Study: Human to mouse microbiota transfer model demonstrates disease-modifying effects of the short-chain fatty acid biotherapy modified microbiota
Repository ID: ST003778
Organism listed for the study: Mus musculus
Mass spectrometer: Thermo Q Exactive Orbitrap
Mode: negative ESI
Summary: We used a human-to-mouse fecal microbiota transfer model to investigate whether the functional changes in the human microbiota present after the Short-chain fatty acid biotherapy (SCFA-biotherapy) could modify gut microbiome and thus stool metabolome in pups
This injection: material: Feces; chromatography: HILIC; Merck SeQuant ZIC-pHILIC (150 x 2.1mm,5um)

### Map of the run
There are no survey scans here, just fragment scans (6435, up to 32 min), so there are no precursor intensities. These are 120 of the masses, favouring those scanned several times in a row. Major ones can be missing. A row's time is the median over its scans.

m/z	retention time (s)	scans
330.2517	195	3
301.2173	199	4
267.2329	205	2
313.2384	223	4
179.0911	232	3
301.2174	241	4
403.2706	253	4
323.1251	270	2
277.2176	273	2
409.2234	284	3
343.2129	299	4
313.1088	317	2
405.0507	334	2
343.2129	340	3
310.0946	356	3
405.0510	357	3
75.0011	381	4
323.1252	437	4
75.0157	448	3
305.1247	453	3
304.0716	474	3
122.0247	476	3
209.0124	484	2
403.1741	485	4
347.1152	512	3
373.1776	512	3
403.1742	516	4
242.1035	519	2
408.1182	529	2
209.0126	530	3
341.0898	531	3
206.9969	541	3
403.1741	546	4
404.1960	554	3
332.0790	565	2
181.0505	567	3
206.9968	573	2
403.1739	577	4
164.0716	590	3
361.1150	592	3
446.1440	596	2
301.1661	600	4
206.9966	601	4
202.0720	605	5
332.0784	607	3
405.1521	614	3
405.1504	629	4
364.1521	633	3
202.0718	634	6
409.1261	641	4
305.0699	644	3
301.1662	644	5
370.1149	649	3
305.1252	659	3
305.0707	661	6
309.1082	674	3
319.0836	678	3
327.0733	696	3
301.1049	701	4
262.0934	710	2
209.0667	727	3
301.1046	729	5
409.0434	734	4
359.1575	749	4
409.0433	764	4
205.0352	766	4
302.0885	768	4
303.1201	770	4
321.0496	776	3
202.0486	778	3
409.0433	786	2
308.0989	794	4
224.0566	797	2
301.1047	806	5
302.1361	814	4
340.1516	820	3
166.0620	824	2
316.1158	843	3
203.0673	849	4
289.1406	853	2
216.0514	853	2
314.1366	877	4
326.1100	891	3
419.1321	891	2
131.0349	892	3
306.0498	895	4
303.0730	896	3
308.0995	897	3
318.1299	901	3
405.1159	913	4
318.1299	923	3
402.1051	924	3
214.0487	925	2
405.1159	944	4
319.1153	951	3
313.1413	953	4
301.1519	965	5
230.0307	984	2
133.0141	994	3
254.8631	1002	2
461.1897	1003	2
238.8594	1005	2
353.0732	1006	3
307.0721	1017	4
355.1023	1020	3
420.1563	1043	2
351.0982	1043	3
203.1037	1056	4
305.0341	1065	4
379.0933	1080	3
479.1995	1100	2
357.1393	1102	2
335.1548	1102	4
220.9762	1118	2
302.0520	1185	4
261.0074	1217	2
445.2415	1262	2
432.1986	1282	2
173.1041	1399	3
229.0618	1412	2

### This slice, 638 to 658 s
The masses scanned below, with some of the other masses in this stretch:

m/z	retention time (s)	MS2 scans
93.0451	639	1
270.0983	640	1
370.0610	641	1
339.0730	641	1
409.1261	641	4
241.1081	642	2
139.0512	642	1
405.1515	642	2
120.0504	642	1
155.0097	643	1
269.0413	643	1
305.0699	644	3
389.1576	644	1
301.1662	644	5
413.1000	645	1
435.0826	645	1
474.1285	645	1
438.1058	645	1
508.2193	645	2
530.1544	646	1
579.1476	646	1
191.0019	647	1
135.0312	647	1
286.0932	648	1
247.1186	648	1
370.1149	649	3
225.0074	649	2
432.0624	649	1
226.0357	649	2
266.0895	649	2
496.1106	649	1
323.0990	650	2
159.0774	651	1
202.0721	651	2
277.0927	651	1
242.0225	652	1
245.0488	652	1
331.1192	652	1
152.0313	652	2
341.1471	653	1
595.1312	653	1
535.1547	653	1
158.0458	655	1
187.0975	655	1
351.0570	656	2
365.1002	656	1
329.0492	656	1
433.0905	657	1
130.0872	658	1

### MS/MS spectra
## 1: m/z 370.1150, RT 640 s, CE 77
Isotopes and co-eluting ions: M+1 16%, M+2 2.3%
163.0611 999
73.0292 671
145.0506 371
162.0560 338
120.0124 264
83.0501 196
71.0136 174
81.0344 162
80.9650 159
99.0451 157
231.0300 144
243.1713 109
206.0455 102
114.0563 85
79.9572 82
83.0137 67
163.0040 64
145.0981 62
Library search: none. Tentative formulas, best first: C17H16N5O5-, score 0.15. Low-mass fragments fit 163.0611 C6H11O5-, 145.0981 C6H13N2O2-, 145.0506 C6H9O4-, 114.0563 C5H8NO2-, 99.0451 C5H7O2-, 83.0501 C5H7O-, 83.0137 C4H3O2-, 81.0344 C5H5O-, 73.0292 C3H5O2-, 71.0136 C3H3O2-.

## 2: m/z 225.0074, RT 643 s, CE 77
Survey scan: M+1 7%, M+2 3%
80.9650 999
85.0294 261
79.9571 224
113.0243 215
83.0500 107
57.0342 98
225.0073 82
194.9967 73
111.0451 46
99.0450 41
Likely formula C6H10O7S ([M-H]-, ion C6H9O7S-).
Peak assignments:
  225.0073 C6H9O7S- (precursor)
  194.9967 C5H7O6S- (CH2O lost)
  113.0243 C5H5O3- (CH4O4S lost)
  111.0451 C6H7O2- (H2O5S lost)
  99.0450 C5H7O2- (CH2O5S lost)
  85.0294 C4H5O2- (C2H4O5S lost)
  83.0500 C5H7O- (CH2O6S lost)
  80.9650 HO3S- (C6H8O4 lost)
  57.0342 C3H5O- (C3H4O6S lost)

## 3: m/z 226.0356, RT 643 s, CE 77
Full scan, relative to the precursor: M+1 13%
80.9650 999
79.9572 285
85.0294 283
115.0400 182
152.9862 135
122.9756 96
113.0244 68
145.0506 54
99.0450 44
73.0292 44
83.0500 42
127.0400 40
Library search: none. Formula: undetermined. Low-mass fragments fit 115.0400 C5H7O3-, 113.0244 C5H5O3-, 85.0294 C4H5O2-.

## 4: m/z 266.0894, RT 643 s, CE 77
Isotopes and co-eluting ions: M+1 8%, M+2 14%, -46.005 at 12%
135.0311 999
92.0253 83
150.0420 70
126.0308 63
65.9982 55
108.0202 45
The ion is C10H12N5O4-. Class: Purine nucleosides.
Peak assignments:
  150.0420 C5H4N5O- (C5H8O3 lost)
  135.0311 C5H3N4O- (C5H9NO3 lost)
  126.0308 C4H4N3O2- (C6H8N2O2 lost)
  108.0202 C4H2N3O- (C6H10N2O3 lost)
  92.0253 C4H2N3- (C6H10N2O4 lost)
  65.9982 C3NO-

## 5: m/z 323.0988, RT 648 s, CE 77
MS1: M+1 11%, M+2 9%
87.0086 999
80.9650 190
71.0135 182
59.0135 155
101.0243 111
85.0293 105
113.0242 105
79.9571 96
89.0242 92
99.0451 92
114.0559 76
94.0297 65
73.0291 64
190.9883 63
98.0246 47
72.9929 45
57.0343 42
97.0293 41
Likely formula C12H20O10 ([M-H]-, ion C12H19O10-).
Peak assignments:
  113.0242 C5H5O3-
  101.0243 C4H5O3-
  99.0451 C5H7O2-
  97.0293 C5H5O2-
  89.0242 C3H5O3-
  87.0086 C3H3O3-
  85.0293 C4H5O2-
  73.0291 C3H5O2-
  72.9929 C2HO3-
  71.0135 C3H3O2-
  59.0135 C2H3O2-
  57.0343 C3H5O-

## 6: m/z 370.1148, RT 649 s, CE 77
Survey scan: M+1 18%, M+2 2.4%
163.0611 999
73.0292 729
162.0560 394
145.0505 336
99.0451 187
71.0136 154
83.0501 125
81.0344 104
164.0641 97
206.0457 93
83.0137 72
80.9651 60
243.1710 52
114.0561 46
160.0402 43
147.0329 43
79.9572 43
Ion C16H20NO9-; neutral C16H21NO9, RDBE 7; structure open.
Peak assignments:
  206.0457 C10H8NO4- (C6H12O5 lost)
  163.0611 C6H11O5-
  162.0560 C9H8NO2-
  160.0402 C9H6NO2-
  145.0505 C6H9O4-
  114.0561 C5H8NO2-
  99.0451 C5H7O2-
  83.0501 C5H7O-
  83.0137 C4H3O2-
  81.0344 C5H5O-
  73.0292 C3H5O2-
  71.0136 C3H3O2-

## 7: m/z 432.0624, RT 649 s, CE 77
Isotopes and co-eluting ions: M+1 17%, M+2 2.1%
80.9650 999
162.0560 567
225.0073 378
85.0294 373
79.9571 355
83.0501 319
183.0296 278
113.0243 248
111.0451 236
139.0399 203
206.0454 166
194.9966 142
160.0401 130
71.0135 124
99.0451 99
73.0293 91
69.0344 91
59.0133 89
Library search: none. Tentative formulas, best first: C13H22NO11S2-, score 0.18. Low-mass fragments fit 139.0399 C7H7O3-, 113.0243 C5H5O3-, 111.0451 C6H7O2-, 99.0451 C5H7O2-, 85.0294 C4H5O2-, 83.0501 C5H7O-, 73.0293 C3H5O2-, 71.0135 C3H3O2-, 69.0344 C4H5O-, 59.0133 C2H3O2-. Often a marker: 113.0243 (hexuronic acid or hexose fragment); isomers are possible.

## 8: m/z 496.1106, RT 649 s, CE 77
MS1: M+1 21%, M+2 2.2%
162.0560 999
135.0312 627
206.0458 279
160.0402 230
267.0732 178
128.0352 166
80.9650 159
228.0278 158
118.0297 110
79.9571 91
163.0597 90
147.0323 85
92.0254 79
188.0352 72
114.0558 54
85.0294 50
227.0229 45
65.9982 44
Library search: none. Formula: undetermined. Low-mass fragments fit 135.0312 C5H3N4O-, 128.0352 C5H6NO3-, 114.0558 C5H8NO2-, 92.0254 C4H2N3-.

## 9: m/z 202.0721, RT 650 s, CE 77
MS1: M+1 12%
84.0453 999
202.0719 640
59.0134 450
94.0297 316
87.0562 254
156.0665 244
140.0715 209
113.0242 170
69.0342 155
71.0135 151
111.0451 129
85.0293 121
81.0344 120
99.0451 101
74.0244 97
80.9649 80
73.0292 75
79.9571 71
The ion is C8H12NO5-.
Peak assignments:
  202.0719 C8H12NO5- (precursor)
  156.0665 C7H10NO3- (CH2O2 lost)
  140.0715 C7H10NO2- (CH2O3 lost)
  113.0242 C5H5O3- (C3H7NO2 lost)
  111.0451 C6H7O2- (C2H5NO3 lost)
  99.0451 C5H7O2- (C3H5NO3 lost)
  94.0297 C5H4NO- (C3H8O4 lost)
  85.0293 C4H5O2- (C4H7NO3 lost)
  84.0453 C4H6NO- (C4H6O4 lost)
  81.0344 C5H5O- (C3H7NO4 lost)
  74.0244 C2H4NO2- (C6H8O3 lost)
  73.0292 C3H5O2- (C5H7NO3 lost)
  71.0135 C3H3O2- (C5H9NO3 lost)
  69.0342 C4H5O- (C4H7NO4 lost)
  59.0134 C2H3O2- (C6H9NO3 lost)

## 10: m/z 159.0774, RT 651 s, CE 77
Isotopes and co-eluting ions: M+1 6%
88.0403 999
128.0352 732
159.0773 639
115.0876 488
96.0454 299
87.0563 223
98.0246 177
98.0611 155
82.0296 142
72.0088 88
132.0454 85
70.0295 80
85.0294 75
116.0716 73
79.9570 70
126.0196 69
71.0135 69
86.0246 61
Likely formula C6H12N2O3 ([M-H]-, ion C6H11N2O3-).
Peak assignments:
  159.0773 C6H11N2O3- (precursor)
  128.0352 C5H6NO3- (CH5N lost)
  116.0716 C5H10NO2- (HNCO lost)
  115.0876 C5H11N2O- (CO2 lost)
  98.0611 C5H8NO- (CH3NO2 lost)
  98.0246 C4H4NO2- (C2H7NO lost)
  96.0454 C5H6NO- (CH5NO2 lost)
  88.0403 C3H6NO2- (C3H5NO lost)
  87.0563 C3H7N2O- (C3H4O2 lost)
  86.0246 C3H4NO2- (C3H7NO lost)
  85.0294 C4H5O2- (C2H6N2O lost)
  82.0296 C4H4NO- (C2H7NO2 lost)
  72.0088 C2H2NO2- (C4H9NO lost)
  71.0135 C3H3O2- (C3H8N2O lost)
  70.0295 C3H4NO- (C3H7NO2 lost)
Candidates for C6H12N2O3 [M-H]-, with the chance of each:
  alanyl-L-alanine, CC(N)C(=O)NC(C)C(=O)O: 0.18
  N5-methylglutamine, CNC(=O)CCC(N)C(=O)O: 0.07
  other: 0.75

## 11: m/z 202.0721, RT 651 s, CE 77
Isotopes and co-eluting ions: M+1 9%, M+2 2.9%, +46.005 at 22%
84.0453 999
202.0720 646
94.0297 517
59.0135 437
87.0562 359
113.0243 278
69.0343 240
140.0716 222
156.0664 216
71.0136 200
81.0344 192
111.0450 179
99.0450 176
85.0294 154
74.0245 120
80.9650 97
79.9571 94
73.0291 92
The ion is C8H12NO5-.
Peak assignments:
  202.0720 C8H12NO5- (precursor)
  156.0664 C7H10NO3- (CH2O2 lost)
  140.0716 C7H10NO2- (CH2O3 lost)
  113.0243 C5H5O3- (C3H7NO2 lost)
  111.0450 C6H7O2- (C2H5NO3 lost)
  99.0450 C5H7O2- (C3H5NO3 lost)
  94.0297 C5H4NO- (C3H8O4 lost)
  85.0294 C4H5O2- (C4H7NO3 lost)
  84.0453 C4H6NO- (C4H6O4 lost)
  81.0344 C5H5O- (C3H7NO4 lost)
  74.0245 C2H4NO2- (C6H8O3 lost)
  73.0291 C3H5O2- (C5H7NO3 lost)
  71.0136 C3H3O2- (C5H9NO3 lost)
  69.0343 C4H5O- (C4H7NO4 lost)
  59.0135 C2H3O2- (C6H9NO3 lost)

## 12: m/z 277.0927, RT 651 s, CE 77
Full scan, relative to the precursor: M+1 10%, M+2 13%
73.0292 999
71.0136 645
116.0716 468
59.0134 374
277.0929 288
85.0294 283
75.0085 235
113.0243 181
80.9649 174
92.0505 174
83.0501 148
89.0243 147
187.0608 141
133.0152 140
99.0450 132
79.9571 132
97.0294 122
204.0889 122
The ion is C11H17O8-.
Peak assignments:
  277.0929 C11H17O8- (precursor)
  187.0608 C8H11O5- (C3H6O3 lost)
  113.0243 C5H5O3- (C6H12O5 lost)
  99.0450 C5H7O2- (C6H10O6 lost)
  97.0294 C5H5O2- (C6H12O6 lost)
  89.0243 C3H5O3- (C8H12O5 lost)
  85.0294 C4H5O2- (C7H12O6 lost)
  83.0501 C5H7O- (C6H10O7 lost)
  75.0085 C2H3O3-
  73.0292 C3H5O2-
  71.0136 C3H3O2-
  59.0134 C2H3O2-

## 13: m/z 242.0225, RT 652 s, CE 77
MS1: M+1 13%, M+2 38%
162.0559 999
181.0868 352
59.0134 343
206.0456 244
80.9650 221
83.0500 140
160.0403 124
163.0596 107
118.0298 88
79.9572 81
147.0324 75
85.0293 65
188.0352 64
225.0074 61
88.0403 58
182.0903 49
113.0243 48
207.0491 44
Likely formula C10H10ClNO4 ([M-H]-, ion C10H9ClNO4-).
Peak assignments:
  206.0456 C10H8NO4- (HCl lost)
  188.0352 C10H6NO3-
  162.0559 C9H8NO2- (CHClO2 lost)
  160.0403 C9H6NO2- (CH3ClO2 lost)
  118.0298 C7H4NO- (C3H5ClO3 lost)
  113.0243 C5H5O3- (C5H4ClNO lost)
  88.0403 C3H6NO2- (C7H3ClO2 lost)
  85.0293 C4H5O2- (C6H4ClNO2 lost)
  83.0500 C5H7O- (C5H2ClNO3 lost)
  59.0134 C2H3O2- (C8H6ClNO2 lost)

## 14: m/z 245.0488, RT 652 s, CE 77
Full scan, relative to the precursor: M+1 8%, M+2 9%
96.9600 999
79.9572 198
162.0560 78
Likely formula C10H14O5S ([M-H]-, ion C10H13O5S-).
Peak assignments:
  96.9600 HO4S- (C10H12O lost)

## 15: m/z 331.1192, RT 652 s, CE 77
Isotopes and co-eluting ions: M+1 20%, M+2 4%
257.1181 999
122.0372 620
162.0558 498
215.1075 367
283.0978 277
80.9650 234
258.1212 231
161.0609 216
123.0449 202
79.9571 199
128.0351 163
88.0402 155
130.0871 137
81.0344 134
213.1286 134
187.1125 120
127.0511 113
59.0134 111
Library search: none. Tentative formulas, best first: C11H19N6O4S-, score 0.32; C10H25N2O6P2-, score 0.14. Neutral losses: C2H2O3 to 257.1181. Low-mass fragments fit 130.0871 C6H12NO2-, 128.0351 C5H6NO3-, 127.0511 C5H7N2O2-, 123.0449 C7H7O2-, 88.0402 C3H6NO2-, 81.0344 C5H5O-, 59.0134 C2H3O2-.

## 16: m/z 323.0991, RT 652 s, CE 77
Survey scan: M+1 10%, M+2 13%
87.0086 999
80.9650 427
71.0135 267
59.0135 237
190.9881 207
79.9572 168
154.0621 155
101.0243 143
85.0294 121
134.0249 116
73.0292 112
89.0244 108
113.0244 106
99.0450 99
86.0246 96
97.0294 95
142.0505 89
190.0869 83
Tentative composition C12H19O10-.
Peak assignments:
  113.0244 C5H5O3-
  101.0243 C4H5O3-
  99.0450 C5H7O2-
  97.0294 C5H5O2-
  89.0244 C3H5O3-
  87.0086 C3H3O3-
  85.0294 C4H5O2-
  73.0292 C3H5O2-
  71.0135 C3H3O2-
  59.0135 C2H3O2-

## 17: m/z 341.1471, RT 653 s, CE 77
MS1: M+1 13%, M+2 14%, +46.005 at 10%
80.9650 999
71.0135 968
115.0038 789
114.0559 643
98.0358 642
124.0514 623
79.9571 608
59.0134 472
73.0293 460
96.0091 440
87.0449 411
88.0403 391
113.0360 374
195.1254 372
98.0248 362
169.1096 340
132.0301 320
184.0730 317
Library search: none. Formula: undetermined. Low-mass fragments fit 124.0514 C5H6N3O-, 115.0038 C4H3O4-, 114.0559 C5H8NO2-, 113.0360 C4H5N2O2-, 98.0358 C3H4N3O-, 98.0248 C4H4NO2-, 96.0091 C4H2NO2-, 88.0403 C3H6NO2-, 87.0449 C4H7O2-, 73.0293 C3H5O2-, 71.0135 C3H3O2-, 59.0134 C2H3O2-.

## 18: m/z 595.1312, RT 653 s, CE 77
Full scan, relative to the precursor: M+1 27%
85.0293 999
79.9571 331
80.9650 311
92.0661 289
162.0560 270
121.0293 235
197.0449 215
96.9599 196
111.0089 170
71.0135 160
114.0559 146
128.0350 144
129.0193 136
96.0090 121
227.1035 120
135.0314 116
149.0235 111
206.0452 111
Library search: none. Formula: undetermined. Low-mass fragments fit 129.0193 C5H5O4-, 128.0350 C5H6NO3-, 114.0559 C5H8NO2-, 111.0089 C5H3O3-, 96.0090 C4H2NO2-, 85.0293 C4H5O2-, 71.0135 C3H3O2-.

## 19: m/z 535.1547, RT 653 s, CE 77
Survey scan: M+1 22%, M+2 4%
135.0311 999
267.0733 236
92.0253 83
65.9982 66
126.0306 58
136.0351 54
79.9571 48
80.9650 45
The ion is C20H23N8O10-.
Peak assignments:
  267.0733 C10H11N4O5-
  135.0311 C5H3N4O-
  126.0306 C4H4N3O2-
  92.0253 C4H2N3-
  65.9982 C3NO-

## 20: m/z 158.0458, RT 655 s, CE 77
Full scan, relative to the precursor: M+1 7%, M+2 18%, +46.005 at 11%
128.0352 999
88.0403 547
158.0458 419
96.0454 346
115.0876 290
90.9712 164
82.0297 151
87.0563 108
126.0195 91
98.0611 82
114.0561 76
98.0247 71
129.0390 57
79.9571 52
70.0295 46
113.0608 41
The ion is C6H8NO4-.
Peak assignments:
  158.0458 C6H8NO4- (precursor)
  128.0352 C5H6NO3- (CH2O lost)
  126.0195 C5H4NO3- (CH4O lost)
  114.0561 C5H8NO2- (CO2 lost)
  98.0247 C4H4NO2- (C2H4O2 lost)
  96.0454 C5H6NO- (CH2O3 lost)
  88.0403 C3H6NO2- (C3H2O2 lost)
  82.0297 C4H4NO- (C2H4O3 lost)
  70.0295 C3H4NO- (C3H4O3 lost)

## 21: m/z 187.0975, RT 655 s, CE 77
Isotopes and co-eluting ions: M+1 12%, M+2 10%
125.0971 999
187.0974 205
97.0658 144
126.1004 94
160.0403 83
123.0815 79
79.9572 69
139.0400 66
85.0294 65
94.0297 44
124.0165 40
Tentative: Azelaic acid (C9H16O4, [M-H]-), O=C(O)CCCCCCCC(=O)O, or a close isomer.
Peak assignments:
  187.0974 C9H15O4- (precursor)
  125.0971 C8H13O- (CH2O3 lost)
  123.0815 C8H11O- (CH2O2 + H2O lost)
  97.0658 C6H9O- (C3H6O3 lost)

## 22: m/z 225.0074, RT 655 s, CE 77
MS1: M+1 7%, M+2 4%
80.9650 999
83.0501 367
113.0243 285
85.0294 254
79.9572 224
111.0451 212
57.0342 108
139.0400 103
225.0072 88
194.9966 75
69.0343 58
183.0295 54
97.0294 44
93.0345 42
Likely formula C6H10O7S ([M-H]-, ion C6H9O7S-).
Peak assignments:
  225.0072 C6H9O7S- (precursor)
  194.9966 C5H7O6S- (CH2O lost)
  113.0243 C5H5O3- (CH4O4S lost)
  111.0451 C6H7O2- (H2O5S lost)
  97.0294 C5H5O2- (CH4O5S lost)
  93.0345 C6H5O-
  85.0294 C4H5O2- (C2H4O5S lost)
  83.0501 C5H7O- (CH2O6S lost)
  80.9650 HO3S- (C6H8O4 lost)
  69.0343 C4H5O- (C2H4O6S lost)
  57.0342 C3H5O- (C3H4O6S lost)

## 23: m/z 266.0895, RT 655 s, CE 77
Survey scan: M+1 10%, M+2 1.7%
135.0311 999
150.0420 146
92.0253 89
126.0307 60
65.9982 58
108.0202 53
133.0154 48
Likely formula C10H13N5O4 ([M-H]-, ion C10H12N5O4-). Class: Purine nucleosides.
Peak assignments:
  150.0420 C5H4N5O- (C5H8O3 lost)
  135.0311 C5H3N4O- (C5H9NO3 lost)
  126.0307 C4H4N3O2- (C6H8N2O2 lost)
  108.0202 C4H2N3O- (C6H10N2O3 lost)
  92.0253 C4H2N3- (C6H10N2O4 lost)
  65.9982 C3NO-
Candidates for C10H13N5O4 [M-H]-, with the chance of each:
  2'-Deoxyguanosine, N=c1nc(O)c2ncn(C3CC(O)C(CO)O3)c2[nH]1: 0.08
  NC1C(O)C(CO)OC1n1cnc2c(=O)[nH]cnc21: 0.05
  Nc1nc2c(ncn2CC2(CO)OC2CO)c(=O)[nH]1: 0.04
  other: 0.83

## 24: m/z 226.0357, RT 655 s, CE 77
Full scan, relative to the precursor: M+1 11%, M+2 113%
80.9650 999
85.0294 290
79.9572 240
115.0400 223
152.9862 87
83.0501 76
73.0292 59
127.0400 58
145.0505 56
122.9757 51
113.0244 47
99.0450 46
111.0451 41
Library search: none. Formula: undetermined. Low-mass fragments fit 127.0400 C6H7O3-, 115.0400 C5H7O3-, 85.0294 C4H5O2-, 83.0501 C5H7O-, 73.0292 C3H5O2-.

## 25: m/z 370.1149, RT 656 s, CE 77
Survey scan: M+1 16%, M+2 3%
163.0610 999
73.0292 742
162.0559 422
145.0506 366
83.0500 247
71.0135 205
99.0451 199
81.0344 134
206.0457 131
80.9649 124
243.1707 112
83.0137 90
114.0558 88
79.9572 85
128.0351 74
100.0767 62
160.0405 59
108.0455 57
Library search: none. Tentative formulas, best first: C16H20NO9-, score 0.75. If right, neutral C16H21NO9, [M-H]-. If C16H20NO9-: fragments: 206.0457 C10H8NO4-, 163.0610 C6H11O5-, 162.0559 C9H8NO2-, 160.0405 C9H6NO2-, 145.0506 C6H9O4-, 128.0351 C5H6NO3-, 114.0558 C5H8NO2-, 108.0455 C6H6NO-, 100.0767 C5H10NO-, 99.0451 C5H7O2-, 83.0500 C5H7O-, 83.0137 C4H3O2-, 81.0344 C5H5O-, 73.0292 C3H5O2-, 71.0135 C3H3O2-.

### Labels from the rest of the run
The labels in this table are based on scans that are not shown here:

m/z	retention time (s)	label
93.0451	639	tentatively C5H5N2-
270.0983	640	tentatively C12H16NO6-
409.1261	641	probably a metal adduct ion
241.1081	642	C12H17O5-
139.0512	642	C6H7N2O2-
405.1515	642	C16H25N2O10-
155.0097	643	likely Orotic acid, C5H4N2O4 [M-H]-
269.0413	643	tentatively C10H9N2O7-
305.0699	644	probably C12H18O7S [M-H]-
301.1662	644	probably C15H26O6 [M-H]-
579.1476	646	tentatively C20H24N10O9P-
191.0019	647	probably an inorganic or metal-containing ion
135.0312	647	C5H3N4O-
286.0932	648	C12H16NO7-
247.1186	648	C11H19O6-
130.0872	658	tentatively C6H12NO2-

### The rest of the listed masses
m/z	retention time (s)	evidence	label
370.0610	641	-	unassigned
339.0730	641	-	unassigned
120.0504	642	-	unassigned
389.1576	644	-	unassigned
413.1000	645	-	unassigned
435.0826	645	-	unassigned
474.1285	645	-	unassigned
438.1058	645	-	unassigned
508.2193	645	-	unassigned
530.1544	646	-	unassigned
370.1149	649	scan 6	C16H20NO9-
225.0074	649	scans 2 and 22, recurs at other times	probably C6H10O7S [M-H]- (perhaps background, or a peak's tail)
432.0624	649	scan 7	unassigned
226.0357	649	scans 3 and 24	unassigned
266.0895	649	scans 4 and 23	probably C10H13N5O4 [M-H]-
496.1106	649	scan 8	unassigned
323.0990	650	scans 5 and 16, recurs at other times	probably C12H20O10 [M-H]- (perhaps background, or a peak's tail)
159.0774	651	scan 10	probably C6H12N2O3 [M-H]-
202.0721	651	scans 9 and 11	C8H12NO5-
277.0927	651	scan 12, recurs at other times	C11H17O8- (perhaps background, or a peak's tail)
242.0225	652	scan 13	probably C10H10ClNO4 [M-H]-
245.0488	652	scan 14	probably C10H14O5S [M-H]-
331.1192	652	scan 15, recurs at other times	unassigned (perhaps background, or a peak's tail)
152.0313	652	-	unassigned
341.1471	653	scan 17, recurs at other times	unassigned (perhaps background, or a peak's tail)
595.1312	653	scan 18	unassigned
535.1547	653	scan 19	C20H23N8O10-
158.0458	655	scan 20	C6H8NO4-
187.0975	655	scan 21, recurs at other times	tentatively Azelaic acid or an isomer, C9H16O4 [M-H]- (perhaps background, or a peak's tail)
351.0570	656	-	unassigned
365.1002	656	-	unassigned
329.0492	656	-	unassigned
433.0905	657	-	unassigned